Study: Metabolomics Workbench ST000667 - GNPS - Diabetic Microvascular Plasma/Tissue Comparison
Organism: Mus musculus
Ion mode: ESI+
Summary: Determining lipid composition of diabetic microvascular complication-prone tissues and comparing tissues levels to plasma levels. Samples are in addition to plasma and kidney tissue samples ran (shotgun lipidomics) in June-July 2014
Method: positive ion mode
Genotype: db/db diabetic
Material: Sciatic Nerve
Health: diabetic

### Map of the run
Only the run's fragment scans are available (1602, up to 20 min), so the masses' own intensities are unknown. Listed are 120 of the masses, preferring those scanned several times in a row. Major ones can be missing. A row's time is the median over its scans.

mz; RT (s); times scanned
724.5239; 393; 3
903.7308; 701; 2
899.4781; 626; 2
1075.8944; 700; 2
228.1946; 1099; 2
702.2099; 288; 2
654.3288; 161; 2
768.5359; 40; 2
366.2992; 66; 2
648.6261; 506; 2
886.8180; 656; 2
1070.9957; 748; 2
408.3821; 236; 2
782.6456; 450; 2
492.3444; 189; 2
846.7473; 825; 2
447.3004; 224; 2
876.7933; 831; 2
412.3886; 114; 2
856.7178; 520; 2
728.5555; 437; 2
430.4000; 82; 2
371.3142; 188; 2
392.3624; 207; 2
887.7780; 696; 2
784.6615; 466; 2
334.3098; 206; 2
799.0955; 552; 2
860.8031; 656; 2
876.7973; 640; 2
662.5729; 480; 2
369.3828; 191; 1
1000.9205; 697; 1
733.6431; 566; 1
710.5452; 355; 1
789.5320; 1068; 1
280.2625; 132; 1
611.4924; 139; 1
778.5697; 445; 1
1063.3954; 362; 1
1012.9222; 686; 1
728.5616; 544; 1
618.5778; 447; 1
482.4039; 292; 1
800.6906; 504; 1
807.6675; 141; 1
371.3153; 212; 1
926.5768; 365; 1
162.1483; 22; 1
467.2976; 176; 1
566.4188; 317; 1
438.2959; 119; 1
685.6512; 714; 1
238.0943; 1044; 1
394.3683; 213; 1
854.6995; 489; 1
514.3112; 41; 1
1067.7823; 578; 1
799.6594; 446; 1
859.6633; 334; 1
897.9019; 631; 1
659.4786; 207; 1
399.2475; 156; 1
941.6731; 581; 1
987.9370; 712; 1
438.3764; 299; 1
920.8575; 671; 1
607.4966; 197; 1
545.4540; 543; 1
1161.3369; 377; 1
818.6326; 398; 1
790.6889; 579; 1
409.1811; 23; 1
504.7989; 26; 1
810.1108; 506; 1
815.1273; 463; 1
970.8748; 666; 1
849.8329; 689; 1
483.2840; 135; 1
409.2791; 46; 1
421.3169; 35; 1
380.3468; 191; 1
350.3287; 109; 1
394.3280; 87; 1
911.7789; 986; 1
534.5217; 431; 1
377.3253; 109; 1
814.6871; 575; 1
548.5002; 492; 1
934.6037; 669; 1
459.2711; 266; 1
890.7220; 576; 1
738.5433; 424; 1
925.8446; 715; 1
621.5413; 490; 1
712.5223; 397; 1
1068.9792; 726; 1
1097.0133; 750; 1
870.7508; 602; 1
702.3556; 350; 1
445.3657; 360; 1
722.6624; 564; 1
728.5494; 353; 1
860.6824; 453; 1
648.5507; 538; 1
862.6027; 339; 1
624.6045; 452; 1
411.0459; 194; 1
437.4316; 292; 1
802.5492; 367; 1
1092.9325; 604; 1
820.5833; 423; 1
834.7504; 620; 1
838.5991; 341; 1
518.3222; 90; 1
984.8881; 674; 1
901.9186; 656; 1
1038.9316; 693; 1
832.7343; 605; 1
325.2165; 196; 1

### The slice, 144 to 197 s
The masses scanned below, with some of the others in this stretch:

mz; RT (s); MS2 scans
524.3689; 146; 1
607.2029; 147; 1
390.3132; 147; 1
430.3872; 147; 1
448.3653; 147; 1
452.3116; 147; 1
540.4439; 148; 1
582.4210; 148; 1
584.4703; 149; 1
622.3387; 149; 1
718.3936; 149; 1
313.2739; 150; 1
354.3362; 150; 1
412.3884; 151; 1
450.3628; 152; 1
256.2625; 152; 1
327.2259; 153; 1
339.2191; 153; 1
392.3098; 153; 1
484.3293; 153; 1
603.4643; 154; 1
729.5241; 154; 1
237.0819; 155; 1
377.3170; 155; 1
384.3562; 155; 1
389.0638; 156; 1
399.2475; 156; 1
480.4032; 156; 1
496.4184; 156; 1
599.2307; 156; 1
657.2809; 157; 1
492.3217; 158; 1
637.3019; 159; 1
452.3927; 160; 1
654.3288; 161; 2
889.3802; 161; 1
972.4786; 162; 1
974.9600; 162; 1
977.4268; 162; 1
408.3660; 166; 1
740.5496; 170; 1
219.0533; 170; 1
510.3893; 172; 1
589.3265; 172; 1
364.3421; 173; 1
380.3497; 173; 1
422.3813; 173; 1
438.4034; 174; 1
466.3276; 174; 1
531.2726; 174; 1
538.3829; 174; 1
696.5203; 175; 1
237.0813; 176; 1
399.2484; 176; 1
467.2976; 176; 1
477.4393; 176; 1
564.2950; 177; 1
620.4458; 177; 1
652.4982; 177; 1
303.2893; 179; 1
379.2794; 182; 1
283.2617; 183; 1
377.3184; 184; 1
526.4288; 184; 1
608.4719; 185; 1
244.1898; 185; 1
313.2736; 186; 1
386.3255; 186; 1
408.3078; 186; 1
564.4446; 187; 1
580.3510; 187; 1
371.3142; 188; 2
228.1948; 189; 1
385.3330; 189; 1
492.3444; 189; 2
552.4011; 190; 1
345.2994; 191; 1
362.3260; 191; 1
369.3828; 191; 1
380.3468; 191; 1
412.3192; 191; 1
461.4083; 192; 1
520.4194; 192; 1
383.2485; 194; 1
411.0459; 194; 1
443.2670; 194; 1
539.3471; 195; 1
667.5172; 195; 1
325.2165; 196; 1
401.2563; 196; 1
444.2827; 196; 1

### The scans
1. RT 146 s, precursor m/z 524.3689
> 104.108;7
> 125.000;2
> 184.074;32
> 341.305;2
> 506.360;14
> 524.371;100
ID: Fragments are those of a lysophosphatidylcholine. Mass fits LPC 18:0, C26H54NO7P, as [M+H]+.
Peak formulas, by exact mass: 524.371: C26H55NO7P+ (precursor); 506.360: C26H53NO6P+ loss of H2O; 341.305: C21H41O3+ loss of C5H14NO4P; 184.074: C5H15NO4P+; 125.000: C2H6O4P+; 104.108: C5H14NO+

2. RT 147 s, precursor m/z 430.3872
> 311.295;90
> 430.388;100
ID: Composition C25H52NO4+; not identified further. (p = 0.96).
Peak formulas, by exact mass: 430.388: C25H52NO4+ (precursor); 311.295: C20H39O2+ loss of C5H13NO2

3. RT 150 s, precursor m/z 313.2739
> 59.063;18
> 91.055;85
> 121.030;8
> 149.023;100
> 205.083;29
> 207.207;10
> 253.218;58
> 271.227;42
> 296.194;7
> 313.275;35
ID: Neutral losses: C3H6 to 271.227. Low-mass fragments fit 91.055 C7H7+. Commonly read as 91.055 (benzyl or tropylium), though other structures fit.

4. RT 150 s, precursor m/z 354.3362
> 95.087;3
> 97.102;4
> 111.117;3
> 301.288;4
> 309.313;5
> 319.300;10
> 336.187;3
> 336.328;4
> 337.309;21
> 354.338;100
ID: Composition C22H44NO2+; not identified further. (p = 1.00).
Peak formulas, by exact mass: 354.338: C22H44NO2+ (precursor); 337.309: C22H41O2+ loss of NH3; 336.328: C22H42NO+ loss of H2O; 319.300: C22H39O+ loss of H2O + NH3; 301.288: C22H37+ loss of 2 H2O + NH3; 111.117: C8H15+; 97.102: C7H13+; 95.087: C7H11+

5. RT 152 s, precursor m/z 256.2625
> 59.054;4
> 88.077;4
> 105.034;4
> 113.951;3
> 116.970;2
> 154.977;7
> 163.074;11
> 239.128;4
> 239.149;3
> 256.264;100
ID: Ion formula probably C16H34NO+. The call may need more than this one scan.

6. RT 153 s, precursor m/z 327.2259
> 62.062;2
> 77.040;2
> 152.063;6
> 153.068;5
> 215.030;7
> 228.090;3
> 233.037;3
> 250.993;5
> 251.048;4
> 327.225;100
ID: Low-mass fragments fit 77.040 C6H5+.

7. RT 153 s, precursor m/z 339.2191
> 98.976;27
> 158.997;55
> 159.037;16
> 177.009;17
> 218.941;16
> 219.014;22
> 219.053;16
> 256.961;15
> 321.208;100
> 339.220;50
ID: Reads as metal adduct ion. (p = 0.65)

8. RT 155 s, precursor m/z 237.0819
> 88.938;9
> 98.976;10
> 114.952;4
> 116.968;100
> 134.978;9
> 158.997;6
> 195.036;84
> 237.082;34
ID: Reads as inorganic or metal-containing ion. (p = 0.93)

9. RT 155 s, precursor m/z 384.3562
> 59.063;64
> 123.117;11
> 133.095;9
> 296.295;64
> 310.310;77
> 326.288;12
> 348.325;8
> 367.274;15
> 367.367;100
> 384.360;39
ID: Low-mass fragments fit 123.117 C9H15+.

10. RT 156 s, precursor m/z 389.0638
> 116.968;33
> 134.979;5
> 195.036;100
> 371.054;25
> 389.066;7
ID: Possibly a dimer of the ion at 195.036. Neutral losses: H2O to 371.054.

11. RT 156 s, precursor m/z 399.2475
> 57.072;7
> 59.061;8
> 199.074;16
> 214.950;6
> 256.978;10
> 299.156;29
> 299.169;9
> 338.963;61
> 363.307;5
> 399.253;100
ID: Ion formula probably C18H40O7P+. This scan alone may not settle the call.

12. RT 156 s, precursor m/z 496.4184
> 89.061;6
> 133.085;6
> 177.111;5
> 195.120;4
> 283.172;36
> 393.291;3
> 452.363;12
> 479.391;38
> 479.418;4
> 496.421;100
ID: Composition C26H58NO7+; not identified further. This scan alone may not settle the call.

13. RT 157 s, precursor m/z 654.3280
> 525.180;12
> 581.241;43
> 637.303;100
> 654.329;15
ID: [M+NH4]+ of C33H50O8P2; best candidate, uncertain: CC(C)(C)c1ccc(OP2(=O)OCC3(CO2)COP(=O)(Oc2ccc(C(C)(C)C)cc2C(C)(C)C)OC3)c(C(C)(C)C)c1. (p = 0.51).
Possible structures for C33H50O8P2 [M+NH4]+ (probability): CC(C)(C)c1ccc(OP2(=O)OCC3(CO2)COP(=O)(Oc2ccc(C(C)(C)C)cc2C(C)(C)C)OC3)c(C(C)(C)C)c1 (51%); something else (49%)
Peak formulas, by exact mass: 654.329: C33H54NO8P2+ (precursor); 637.303: C33H51O8P2+ loss of NH3; 581.241: C29H43O8P2+ loss of C4H11N; 525.180: C25H35O8P2+ loss of C8H19N

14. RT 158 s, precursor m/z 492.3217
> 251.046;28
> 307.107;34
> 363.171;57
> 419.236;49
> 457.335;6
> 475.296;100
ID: Likely formula C28H43O4P ([M+NH4]+, ion C28H47NO4P+). (p = 0.94).
Possible structures for C28H43O4P [M+NH4]+ (probability): bis(2,4-ditert-butylphenyl) hydrogen phosphate, CC(C)(C)c1ccc(OP(=O)(O)Oc2ccc(C(C)(C)C)cc2C(C)(C)C)c(C(C)(C)C)c1 (43%); something else (57%)
Peak formulas, by exact mass: 475.296: C28H44O4P+ loss of NH3; 419.236: C24H36O4P+ loss of C4H11N; 363.171: C20H28O4P+ loss of C8H19N; 251.046: C12H12O4P+

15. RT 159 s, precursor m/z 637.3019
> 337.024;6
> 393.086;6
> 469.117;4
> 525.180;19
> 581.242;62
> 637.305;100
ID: Elutes with scan 13, and together they fit one molecule, C33H50O8P2, as [M+NH4]+ there and [M+H]+ here. The ion is then C33H51O8P2+.
Peak formulas, by exact mass: 637.305: C33H51O8P2+ (precursor); 581.242: C29H43O8P2+ loss of C4H8; 525.180: C25H35O8P2+ loss of C8H16; 469.117: C21H27O8P2+ loss of C12H24; 393.086: C15H23O8P2+; 337.024: C11H15O8P2+

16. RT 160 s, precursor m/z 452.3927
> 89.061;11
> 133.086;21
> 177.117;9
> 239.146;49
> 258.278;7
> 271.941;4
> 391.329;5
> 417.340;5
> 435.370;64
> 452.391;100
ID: Neutral losses: NH3 to 435.370. Low-mass fragments fit 89.061 C4H9O2+. Commonly read as 89.061 (polyethylene glycol unit), though other structures fit.

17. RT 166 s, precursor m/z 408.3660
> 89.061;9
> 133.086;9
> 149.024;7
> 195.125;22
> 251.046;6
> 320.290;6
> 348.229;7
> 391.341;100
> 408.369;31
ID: Likely formula C22H46O5 ([M+NH4]+, ion C22H50NO5+). (p = 0.92).
Possible structures for C22H46O5 [M+NH4]+ (probability): 2-[2-[2-(2-tetradecoxyethoxy)ethoxy]ethoxy]ethanol, CCCCCCCCCCCCCCOCCOCCOCCOCCO (50%); something else (50%)
Peak formulas, by exact mass: 408.369: C22H50NO5+ (precursor); 391.341: C22H47O5+ loss of NH3

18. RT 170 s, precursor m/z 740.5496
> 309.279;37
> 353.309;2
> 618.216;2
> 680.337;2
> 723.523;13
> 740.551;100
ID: No confident match or formula.

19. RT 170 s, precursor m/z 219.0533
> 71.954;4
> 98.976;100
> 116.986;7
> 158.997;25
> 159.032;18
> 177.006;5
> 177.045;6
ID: Reads as metal adduct ion. (p = 0.60)

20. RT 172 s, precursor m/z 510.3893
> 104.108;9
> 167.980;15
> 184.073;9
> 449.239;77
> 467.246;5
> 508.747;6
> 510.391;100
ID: Ion formula probably C26H57NO6P+. The call may need more than this one scan.

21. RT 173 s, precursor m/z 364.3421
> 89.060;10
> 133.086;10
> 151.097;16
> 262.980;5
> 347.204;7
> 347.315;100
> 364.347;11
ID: Tentatively 2-[2-(2-tetradecoxyethoxy)ethoxy]ethanol, CCCCCCCCCCCCCCOCCOCCOCCO or a related isomer (C20H42O4, [M+NH4]+). (p = 0.68).
Peak formulas, by exact mass: 347.315: C20H43O4+ loss of NH3; 151.097: C6H15O4+

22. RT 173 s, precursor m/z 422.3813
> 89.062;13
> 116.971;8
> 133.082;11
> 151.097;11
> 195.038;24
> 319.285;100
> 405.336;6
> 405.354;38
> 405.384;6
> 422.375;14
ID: Ion formula probably C23H52NO5+. The call may need more than this one scan. (p = 0.72).
Possible structures for C23H48O5 [M+NH4]+ (probability): 2-[2-[2-(2-pentadecoxyethoxy)ethoxy]ethoxy]ethanol, CCCCCCCCCCCCCCCOCCOCCOCCOCCO (30%); something else (70%)
Peak formulas, by exact mass: 319.285: C18H39O4+ loss of C5H13NO; 151.097: C6H15O4+

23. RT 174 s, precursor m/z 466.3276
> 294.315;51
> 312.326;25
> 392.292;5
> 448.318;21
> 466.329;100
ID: Likely formula C23H48NO6P ([M+H]+, ion C23H49NO6P+). (p = 0.98). Likely class: Glycerophospholipids.
Peak formulas, by exact mass: 466.329: C23H49NO6P+ (precursor); 448.318: C23H47NO5P+ loss of H2O; 392.292: C20H43NO4P+ loss of C3H6O2; 312.326: C20H42NO+ loss of C3H7O5P; 294.315: C20H40N+ loss of C3H9O6P

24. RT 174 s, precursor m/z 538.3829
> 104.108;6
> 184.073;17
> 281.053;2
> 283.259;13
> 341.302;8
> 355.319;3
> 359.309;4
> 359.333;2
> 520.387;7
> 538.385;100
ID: Lipid: LPC 19:0 (C27H56NO7P, [M+H]+). Branching and the place of the chain on the backbone are not determined.
Peak formulas, by exact mass: 538.385: C27H57NO7P+ (precursor); 359.333: C25H43O+; 355.319: C22H43O3+ loss of C5H14NO4P; 184.073: C5H15NO4P+; 104.108: C5H14NO+

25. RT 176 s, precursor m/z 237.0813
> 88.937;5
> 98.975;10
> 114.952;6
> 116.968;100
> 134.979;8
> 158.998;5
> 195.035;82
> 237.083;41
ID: Reads as inorganic or metal-containing ion. (p = 0.93)

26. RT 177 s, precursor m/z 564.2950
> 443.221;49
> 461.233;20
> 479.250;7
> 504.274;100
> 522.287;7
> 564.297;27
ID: Formula candidates: C28H47NNaO7S+ 0.20.

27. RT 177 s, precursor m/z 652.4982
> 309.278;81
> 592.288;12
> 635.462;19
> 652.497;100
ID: Likely formula C34H66O10 ([M+NH4]+, ion C34H70NO10+). (p = 0.92).
Possible structures for C34H66O10 [M+NH4]+ (probability): CCCCCCCCC=CCCCCCCCC(=O)OCCOCCOCCOCCOCCOCCOCCOCCO (46%); something else (54%)
Peak formulas, by exact mass: 652.497: C34H70NO10+ (precursor); 309.278: C20H37O2+

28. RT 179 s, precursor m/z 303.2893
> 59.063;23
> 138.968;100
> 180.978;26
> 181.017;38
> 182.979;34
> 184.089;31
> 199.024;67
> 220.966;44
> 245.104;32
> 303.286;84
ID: Unknown.

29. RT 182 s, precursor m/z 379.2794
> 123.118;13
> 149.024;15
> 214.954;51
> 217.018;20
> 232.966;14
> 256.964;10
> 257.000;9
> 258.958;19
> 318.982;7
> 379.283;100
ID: Ion formula probably C21H40NaO4+. Another ion of the same compound would help confirm this.

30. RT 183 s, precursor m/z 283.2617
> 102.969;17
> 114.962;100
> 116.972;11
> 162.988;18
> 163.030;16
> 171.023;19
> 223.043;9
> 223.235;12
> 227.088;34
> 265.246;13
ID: Ion formula probably C18H35O2+. Some main peaks are unassigned, so the spectrum may be mixed.

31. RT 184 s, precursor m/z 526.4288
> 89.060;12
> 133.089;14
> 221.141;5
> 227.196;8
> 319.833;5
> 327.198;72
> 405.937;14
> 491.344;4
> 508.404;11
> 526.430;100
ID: Composition C27H60NO8+; not identified further. This scan alone may not settle the call.

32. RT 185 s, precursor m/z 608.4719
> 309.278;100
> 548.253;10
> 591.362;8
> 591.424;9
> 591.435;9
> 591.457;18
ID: Likely formula C32H62O9 ([M+NH4]+, ion C32H66NO9+). (p = 0.91).
Possible structures for C32H62O9 [M+NH4]+ (probability): CCCCCCCCC=CCCCCCCCC(=O)OCCOCCOCCOCCOCCOCCOCCO (in silico) (16%); something else (84%)
Peak formulas, by exact mass: 309.278: C20H37O2+

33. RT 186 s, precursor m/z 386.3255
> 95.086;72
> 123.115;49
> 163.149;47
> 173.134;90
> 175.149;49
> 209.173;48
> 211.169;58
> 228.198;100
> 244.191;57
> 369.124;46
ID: Low-mass fragments fit 163.149 C12H19+, 95.086 C7H11+.

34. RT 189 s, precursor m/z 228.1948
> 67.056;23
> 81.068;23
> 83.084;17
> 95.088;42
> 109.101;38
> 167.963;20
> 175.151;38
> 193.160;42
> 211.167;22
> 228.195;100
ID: Composition C13H26NO2+; not identified further. This scan alone may not settle the call.

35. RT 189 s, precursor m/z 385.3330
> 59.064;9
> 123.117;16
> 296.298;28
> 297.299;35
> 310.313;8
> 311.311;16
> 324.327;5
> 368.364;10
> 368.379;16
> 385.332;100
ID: Low-mass fragments fit 123.117 C9H15+.

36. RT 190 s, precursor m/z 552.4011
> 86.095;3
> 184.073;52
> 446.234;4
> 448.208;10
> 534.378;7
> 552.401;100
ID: A weak lead: LPC 20:0 or its isomer PC O-20:0, C28H58NO7P, [M+H]+. This scan alone may not settle the call. (p = 0.69).
Peak formulas, by exact mass: 552.401: C28H59NO7P+ (precursor); 184.073: C5H15NO4P+; 86.095: C5H12N+

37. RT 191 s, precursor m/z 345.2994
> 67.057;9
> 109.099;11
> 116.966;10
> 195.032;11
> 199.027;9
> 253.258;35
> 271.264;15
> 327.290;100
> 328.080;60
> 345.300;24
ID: Ion formula probably C20H41O4+. This scan alone may not settle the call.

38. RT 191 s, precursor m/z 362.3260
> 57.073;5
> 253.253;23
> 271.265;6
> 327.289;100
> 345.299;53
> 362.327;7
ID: Probably MG 17:0, C20H40O4, as [M+NH4]+. (p = 0.83).
Peak formulas, by exact mass: 362.327: C20H44NO4+ (precursor); 345.299: C20H41O4+ loss of NH3; 327.289: C20H39O3+ loss of H2O + NH3; 271.265: C17H35O2+ loss of C3H9NO2; 253.253: C17H33O+

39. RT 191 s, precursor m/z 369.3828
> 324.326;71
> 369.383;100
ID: Likely Stearamidopropyl dimethylamine, CCCCCCCCCCCCCCCCCC(=O)NCCCN(C)C or a close isomer (C23H48N2O, [M+H]+). (p = 0.81).
Peak formulas, by exact mass: 369.383: C23H49N2O+ (precursor); 324.326: C21H42NO+ loss of C2H7N

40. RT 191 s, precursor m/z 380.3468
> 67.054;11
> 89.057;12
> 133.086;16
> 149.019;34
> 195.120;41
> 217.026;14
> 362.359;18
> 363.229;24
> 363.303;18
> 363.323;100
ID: Neutral losses: NH3 to 363.323. Low-mass fragments fit 67.054 C5H7+.

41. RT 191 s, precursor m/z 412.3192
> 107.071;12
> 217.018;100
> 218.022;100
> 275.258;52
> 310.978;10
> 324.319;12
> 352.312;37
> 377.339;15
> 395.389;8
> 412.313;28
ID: Low-mass fragments fit 107.071 C4H11O3+.

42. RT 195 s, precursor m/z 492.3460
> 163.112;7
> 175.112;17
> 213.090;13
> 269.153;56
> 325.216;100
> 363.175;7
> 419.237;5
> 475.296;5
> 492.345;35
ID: Likely formula C32H42O3 ([M+NH4]+, ion C32H46NO3+). (p = 0.86).
Possible structures for C32H42O3 [M+NH4]+ (probability): 1-[1,1-bis(4-butoxyphenyl)ethyl]-4-butoxybenzene, CCCCOc1ccc(C(C)(c2ccc(OCCCC)cc2)c2ccc(OCCCC)cc2)cc1 (7%); CC(C)(C)c1ccc(O)c(Cc2cc(C(C)(C)C)cc(Cc3cc(C(C)(C)C)ccc3O)c2O)c1 (5%); something else (88%)
Peak formulas, by exact mass: 492.345: C32H46NO3+ (precursor); 325.216: C22H29O2+ loss of C10H17NO; 269.153: C18H21O2+; 213.090: C14H13O2+; 175.112: C12H15O+; 163.112: C11H15O+

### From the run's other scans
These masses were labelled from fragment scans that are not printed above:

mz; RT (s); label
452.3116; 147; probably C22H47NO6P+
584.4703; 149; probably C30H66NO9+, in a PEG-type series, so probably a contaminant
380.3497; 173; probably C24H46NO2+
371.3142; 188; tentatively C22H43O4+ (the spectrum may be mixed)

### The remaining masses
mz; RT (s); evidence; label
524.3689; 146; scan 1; LPC 18:0, C26H54NO7P [M+H]+
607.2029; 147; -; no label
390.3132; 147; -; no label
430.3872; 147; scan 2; C25H52NO4+
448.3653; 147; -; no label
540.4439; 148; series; probably a PEG-type polymer or detergent, in a series 44.026 Da apart in neutral mass
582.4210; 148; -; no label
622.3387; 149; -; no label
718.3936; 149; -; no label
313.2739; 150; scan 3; no label
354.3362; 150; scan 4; C22H44NO2+
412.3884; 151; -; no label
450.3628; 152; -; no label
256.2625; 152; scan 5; tentatively C16H34NO+
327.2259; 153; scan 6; no label
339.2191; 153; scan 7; probably a metal adduct ion
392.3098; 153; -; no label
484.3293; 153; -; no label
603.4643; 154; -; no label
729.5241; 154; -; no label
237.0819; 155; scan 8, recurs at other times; probably an inorganic or metal-containing ion (perhaps background, or a peak's tail)
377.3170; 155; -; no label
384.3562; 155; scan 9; no label
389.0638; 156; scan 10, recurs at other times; no label (perhaps background, or a peak's tail)
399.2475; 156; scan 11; tentatively C18H40O7P+
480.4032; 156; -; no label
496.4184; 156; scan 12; probably C26H58NO7+, in a PEG-type series, so probably a contaminant
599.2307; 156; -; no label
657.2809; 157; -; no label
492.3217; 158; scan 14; probably C28H43O4P [M+NH4]+
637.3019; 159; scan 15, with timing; probably [M+H]+ of the molecule that gives 654.3288 (C33H50O8P2), usually a lab contaminant
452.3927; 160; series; probably a PEG-type polymer or detergent, in a series 44.026 Da apart in neutral mass
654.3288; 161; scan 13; tentatively CC(C)(C)c1ccc(OP2(=O)OCC3(CO2)COP(=O)(Oc2ccc(C(C)(C)C)cc2C(C)(C)C)OC3)c(C(C)(C)C)c1, C33H50O8P2 [M+NH4]+, usually a lab contaminant
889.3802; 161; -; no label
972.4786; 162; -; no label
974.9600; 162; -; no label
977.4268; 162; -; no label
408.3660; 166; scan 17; probably C22H46O5 [M+NH4]+, in a PEG-type series, so probably a contaminant
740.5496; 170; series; probably a PEG-type polymer or detergent, in a series 44.026 Da apart in neutral mass
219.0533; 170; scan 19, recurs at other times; probably a metal adduct ion (perhaps background, or a peak's tail)
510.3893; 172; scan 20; tentatively C26H57NO6P+
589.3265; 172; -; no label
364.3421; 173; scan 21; tentatively 2-[2-(2-tetradecoxyethoxy)ethoxy]ethanol or an isomer, C20H42O4 [M+NH4]+, usually a lab contaminant
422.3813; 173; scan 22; tentatively C23H52NO5+
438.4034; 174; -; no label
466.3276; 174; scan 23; probably C23H48NO6P [M+H]+
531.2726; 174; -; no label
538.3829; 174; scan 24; LPC 19:0, C27H56NO7P [M+H]+
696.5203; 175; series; probably a PEG-type polymer or detergent, in a series 44.026 Da apart in neutral mass
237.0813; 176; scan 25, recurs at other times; probably an inorganic or metal-containing ion (perhaps background, or a peak's tail)
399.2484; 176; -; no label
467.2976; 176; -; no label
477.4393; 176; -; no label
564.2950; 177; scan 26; no label
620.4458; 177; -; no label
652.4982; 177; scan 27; probably C34H66O10 [M+NH4]+, in a PEG-type series, so probably a contaminant
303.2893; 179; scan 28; no label
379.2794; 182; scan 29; tentatively C21H40NaO4+
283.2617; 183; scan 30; tentatively C18H35O2+ (the spectrum may be mixed)
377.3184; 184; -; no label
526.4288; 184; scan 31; probably C27H60NO8+
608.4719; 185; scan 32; probably C32H62O9 [M+NH4]+, in a PEG-type series, so probably a contaminant
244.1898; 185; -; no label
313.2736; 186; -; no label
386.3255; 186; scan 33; no label
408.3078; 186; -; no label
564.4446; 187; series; probably a PEG-type polymer or detergent, in a series 44.026 Da apart in neutral mass
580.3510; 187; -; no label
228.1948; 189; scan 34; probably C13H26NO2+
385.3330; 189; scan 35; no label
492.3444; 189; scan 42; probably C32H42O3 [M+NH4]+
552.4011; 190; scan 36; tentatively LPC 20:0 or its isomer PC O-20:0, C28H58NO7P [M+H]+, often an added standard
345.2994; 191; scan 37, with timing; probably [M+H]+ of the molecule that gives 362.3260 (likely MG 17:0)
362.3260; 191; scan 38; likely MG 17:0, C20H40O4 [M+NH4]+
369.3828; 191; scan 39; likely Stearamidopropyl dimethylamine or an isomer, C23H48N2O [M+H]+, usually a lab contaminant
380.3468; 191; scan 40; no label
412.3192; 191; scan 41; no label
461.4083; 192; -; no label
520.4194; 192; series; probably a PEG-type polymer or detergent, in a series 44.026 Da apart in neutral mass
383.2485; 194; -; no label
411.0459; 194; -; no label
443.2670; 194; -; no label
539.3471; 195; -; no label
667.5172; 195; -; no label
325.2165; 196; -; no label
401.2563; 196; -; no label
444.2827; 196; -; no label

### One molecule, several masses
- At 161 s, 2 masses probably come from one molecule, tentatively CC(C)(C)c1ccc(OP2(=O)OCC3(CO2)COP(=O)(Oc2ccc(C(C)(C)C)cc2C(C)(C)C)OC3)c(C(C)(C)C)c1 (C33H50O8P2), usually a lab contaminant: 654.3288 [M+NH4]+ and 637.3019 [M+H]+.
- At 191 s, 2 masses probably come from one molecule, likely MG 17:0 (C20H40O4): 362.3260 [M+NH4]+ and 345.2994 [M+H]+.